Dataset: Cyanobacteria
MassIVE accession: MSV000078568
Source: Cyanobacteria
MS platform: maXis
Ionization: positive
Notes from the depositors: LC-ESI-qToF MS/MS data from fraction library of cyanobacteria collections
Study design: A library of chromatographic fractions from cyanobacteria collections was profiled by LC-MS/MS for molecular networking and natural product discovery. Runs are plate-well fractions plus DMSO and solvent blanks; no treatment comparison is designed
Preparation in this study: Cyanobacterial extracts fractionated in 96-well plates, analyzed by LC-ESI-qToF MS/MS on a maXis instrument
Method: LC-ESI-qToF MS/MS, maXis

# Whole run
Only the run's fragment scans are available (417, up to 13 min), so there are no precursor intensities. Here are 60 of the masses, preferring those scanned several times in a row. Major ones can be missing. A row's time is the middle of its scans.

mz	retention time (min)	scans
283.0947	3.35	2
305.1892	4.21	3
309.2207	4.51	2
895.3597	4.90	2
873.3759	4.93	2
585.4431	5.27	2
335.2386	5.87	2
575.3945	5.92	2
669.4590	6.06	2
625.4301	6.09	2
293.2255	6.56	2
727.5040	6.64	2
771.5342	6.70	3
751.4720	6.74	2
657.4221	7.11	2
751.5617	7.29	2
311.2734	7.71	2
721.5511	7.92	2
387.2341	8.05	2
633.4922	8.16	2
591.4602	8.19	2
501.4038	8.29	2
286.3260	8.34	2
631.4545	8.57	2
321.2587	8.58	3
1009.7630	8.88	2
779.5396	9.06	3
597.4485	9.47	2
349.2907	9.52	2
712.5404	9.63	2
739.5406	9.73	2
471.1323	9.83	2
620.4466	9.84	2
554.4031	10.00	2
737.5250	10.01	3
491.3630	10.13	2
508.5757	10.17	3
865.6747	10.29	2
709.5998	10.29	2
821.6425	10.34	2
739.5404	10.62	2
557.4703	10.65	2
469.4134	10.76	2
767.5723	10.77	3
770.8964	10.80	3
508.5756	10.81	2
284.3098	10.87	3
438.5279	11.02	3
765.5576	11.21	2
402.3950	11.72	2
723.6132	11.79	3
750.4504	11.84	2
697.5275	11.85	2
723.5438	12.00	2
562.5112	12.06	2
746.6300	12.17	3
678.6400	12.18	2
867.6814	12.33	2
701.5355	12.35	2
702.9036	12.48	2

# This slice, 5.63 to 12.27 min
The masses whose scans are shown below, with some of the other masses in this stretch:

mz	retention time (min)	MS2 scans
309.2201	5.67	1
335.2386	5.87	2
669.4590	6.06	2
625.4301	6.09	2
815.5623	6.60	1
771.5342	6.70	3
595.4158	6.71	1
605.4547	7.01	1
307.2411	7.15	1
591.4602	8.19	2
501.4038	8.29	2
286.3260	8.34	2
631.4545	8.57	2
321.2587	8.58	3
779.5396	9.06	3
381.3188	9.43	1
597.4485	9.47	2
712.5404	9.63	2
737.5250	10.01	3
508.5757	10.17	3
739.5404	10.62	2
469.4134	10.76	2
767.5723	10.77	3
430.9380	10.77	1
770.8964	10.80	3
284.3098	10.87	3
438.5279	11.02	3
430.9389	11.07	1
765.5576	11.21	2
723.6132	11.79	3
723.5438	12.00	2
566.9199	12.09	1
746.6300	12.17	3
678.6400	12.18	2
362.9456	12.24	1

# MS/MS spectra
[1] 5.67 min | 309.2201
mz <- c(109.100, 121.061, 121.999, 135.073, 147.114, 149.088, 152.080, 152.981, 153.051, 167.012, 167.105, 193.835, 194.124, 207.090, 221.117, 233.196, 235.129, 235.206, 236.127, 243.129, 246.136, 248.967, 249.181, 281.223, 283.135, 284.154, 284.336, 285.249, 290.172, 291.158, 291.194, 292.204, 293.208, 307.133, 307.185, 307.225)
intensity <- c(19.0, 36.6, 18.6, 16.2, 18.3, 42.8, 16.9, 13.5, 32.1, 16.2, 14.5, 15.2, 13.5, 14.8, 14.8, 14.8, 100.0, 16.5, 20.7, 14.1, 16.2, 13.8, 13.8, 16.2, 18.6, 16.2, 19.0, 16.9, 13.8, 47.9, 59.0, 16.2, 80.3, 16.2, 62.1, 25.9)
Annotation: The ion is C20H30NaO+. Another ion of the same compound would help confirm this. Some main peaks are unassigned, so the spectrum may be mixed.

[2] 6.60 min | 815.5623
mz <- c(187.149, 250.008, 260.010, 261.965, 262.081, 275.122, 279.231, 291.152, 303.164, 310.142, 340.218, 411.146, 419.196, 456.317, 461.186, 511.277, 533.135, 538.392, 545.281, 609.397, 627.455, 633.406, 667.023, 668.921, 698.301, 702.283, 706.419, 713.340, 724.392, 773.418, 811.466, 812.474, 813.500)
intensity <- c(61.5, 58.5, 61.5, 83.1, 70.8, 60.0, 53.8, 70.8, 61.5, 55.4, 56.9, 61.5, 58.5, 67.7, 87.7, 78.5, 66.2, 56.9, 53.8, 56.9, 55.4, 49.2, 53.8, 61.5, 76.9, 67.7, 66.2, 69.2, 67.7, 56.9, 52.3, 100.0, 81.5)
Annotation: Ion formula probably C46H80NaO10+. Another ion of the same compound would help confirm this.

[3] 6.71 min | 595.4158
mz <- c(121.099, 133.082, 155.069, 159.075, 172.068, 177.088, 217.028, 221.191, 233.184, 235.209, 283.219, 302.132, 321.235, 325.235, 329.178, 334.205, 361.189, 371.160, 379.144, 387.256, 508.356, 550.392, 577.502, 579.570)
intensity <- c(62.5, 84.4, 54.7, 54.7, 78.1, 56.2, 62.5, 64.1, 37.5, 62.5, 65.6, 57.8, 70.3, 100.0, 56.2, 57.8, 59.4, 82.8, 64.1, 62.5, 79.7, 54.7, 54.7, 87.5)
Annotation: Ion formula probably C32H60NaO8+. This scan alone may not settle the call.

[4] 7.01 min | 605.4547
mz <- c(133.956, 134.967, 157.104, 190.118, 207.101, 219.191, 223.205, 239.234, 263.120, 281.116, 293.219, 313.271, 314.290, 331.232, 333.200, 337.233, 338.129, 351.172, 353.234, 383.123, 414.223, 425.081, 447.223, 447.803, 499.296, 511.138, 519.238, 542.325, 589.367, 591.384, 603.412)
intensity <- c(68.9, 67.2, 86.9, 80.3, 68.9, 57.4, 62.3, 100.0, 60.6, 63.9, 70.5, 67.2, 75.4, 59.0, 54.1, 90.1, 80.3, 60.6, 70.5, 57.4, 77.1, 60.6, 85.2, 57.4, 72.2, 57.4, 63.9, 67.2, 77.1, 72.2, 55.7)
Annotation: Ion formula probably C35H66KO5+. Another ion of the same compound would help confirm this.

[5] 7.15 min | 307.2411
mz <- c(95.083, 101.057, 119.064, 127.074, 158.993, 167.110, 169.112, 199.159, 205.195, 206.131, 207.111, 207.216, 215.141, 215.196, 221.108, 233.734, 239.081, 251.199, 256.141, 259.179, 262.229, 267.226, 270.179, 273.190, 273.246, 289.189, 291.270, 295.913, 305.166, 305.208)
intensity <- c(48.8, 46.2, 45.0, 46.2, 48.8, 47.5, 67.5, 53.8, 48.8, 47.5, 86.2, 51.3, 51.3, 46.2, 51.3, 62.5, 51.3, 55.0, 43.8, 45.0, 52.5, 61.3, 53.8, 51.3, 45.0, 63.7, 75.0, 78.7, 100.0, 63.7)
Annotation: Ion formula probably C18H36KO+. Another ion of the same compound would help confirm this.

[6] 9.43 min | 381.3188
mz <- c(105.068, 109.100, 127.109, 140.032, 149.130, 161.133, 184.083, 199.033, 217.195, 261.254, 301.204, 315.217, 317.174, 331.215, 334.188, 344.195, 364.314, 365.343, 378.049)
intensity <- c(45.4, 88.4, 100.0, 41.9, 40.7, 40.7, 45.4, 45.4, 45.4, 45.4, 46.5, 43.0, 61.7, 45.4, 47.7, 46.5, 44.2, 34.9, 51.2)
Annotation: Ion formula probably C27H41O+. This scan alone may not settle the call.

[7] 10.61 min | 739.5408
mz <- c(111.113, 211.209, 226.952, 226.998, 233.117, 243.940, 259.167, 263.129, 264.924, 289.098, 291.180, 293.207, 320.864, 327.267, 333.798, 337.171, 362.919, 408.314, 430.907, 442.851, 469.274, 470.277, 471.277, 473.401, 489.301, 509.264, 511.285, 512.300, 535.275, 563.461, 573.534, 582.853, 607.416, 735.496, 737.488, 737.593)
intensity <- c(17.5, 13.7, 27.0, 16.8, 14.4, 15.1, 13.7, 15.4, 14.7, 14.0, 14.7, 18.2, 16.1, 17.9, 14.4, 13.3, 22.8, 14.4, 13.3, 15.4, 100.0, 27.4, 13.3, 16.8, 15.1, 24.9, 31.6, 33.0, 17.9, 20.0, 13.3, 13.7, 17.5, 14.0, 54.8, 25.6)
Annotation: Ion formula probably C40H76NaO10+. Another ion of the same compound would help confirm this.

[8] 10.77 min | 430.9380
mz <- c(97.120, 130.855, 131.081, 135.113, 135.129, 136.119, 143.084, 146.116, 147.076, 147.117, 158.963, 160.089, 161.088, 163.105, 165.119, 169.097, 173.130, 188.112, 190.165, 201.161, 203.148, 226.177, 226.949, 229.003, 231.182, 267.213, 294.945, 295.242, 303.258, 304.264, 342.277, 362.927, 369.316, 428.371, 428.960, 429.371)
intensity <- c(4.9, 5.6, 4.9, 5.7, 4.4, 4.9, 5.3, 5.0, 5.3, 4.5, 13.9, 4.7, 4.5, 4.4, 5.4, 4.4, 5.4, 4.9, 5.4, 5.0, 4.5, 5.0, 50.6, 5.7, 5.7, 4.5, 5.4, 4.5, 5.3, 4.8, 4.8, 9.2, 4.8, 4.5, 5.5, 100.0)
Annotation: Reads as inorganic or metal-containing ion. This scan alone may not settle the call.

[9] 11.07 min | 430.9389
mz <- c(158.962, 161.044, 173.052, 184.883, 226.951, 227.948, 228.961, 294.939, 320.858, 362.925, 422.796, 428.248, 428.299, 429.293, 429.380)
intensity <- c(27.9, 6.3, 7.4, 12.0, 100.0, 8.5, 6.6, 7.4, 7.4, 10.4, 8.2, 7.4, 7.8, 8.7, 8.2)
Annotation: Reads as inorganic or metal-containing ion.

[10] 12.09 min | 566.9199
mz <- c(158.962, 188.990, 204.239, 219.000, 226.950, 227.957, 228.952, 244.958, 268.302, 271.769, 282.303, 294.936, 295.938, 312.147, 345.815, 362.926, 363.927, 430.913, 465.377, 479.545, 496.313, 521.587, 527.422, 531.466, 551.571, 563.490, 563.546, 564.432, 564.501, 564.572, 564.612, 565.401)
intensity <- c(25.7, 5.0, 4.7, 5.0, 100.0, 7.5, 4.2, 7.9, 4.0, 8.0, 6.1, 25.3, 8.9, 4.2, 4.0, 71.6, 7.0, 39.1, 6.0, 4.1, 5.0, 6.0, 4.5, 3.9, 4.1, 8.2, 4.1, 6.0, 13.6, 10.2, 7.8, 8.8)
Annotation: Reads as inorganic or metal-containing ion. This scan alone may not settle the call.

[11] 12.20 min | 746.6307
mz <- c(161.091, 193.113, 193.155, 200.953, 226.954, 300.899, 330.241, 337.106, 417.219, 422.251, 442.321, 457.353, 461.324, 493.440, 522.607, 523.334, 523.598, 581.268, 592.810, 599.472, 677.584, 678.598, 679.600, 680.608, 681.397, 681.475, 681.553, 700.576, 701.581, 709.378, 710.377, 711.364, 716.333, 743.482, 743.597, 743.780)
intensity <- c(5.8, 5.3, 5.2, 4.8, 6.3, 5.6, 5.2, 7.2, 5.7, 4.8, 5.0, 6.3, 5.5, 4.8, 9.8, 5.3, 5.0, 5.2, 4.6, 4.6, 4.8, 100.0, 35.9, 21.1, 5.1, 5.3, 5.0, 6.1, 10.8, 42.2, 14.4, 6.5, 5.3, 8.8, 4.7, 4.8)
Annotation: Ion formula probably C46H84NO6+.

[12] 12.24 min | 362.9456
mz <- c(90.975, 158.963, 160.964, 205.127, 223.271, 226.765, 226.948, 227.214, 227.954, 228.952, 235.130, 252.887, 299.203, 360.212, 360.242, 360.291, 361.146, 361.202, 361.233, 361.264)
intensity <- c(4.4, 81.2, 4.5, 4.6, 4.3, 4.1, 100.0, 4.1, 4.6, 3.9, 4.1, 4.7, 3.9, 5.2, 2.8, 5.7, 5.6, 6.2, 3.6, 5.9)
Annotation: Reads as inorganic or metal-containing ion.

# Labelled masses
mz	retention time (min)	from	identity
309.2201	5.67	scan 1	probably C20H30NaO+ (the spectrum may be mixed)
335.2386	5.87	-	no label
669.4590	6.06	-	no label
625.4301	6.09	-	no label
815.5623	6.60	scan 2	tentatively C46H80NaO10+, in a PEG-type series, so probably a contaminant
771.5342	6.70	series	probably a PEG-type polymer or detergent, in a series with steps of C2H4O
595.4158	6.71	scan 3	tentatively C32H60NaO8+, in a PEG-type series, so probably a contaminant
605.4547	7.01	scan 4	tentatively C35H66KO5+, in a PEG-type series, so probably a contaminant
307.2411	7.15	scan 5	tentatively C18H36KO+
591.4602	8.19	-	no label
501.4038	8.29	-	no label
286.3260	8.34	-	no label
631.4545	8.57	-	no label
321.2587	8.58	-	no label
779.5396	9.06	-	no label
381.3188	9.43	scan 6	tentatively C27H41O+
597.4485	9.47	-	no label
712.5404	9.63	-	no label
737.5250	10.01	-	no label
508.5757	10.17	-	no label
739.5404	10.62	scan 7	tentatively C40H76NaO10+
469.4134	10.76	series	probably a PEG-type polymer or detergent, in a series with steps of C2H4O
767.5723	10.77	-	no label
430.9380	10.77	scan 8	probably an inorganic or metal-containing ion
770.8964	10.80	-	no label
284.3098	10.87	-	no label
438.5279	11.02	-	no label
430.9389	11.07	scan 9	probably an inorganic or metal-containing ion
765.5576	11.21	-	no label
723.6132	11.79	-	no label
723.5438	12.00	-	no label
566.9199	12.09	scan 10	probably an inorganic or metal-containing ion
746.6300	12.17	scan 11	tentatively C46H84NO6+
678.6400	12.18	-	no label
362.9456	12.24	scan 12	probably an inorganic or metal-containing ion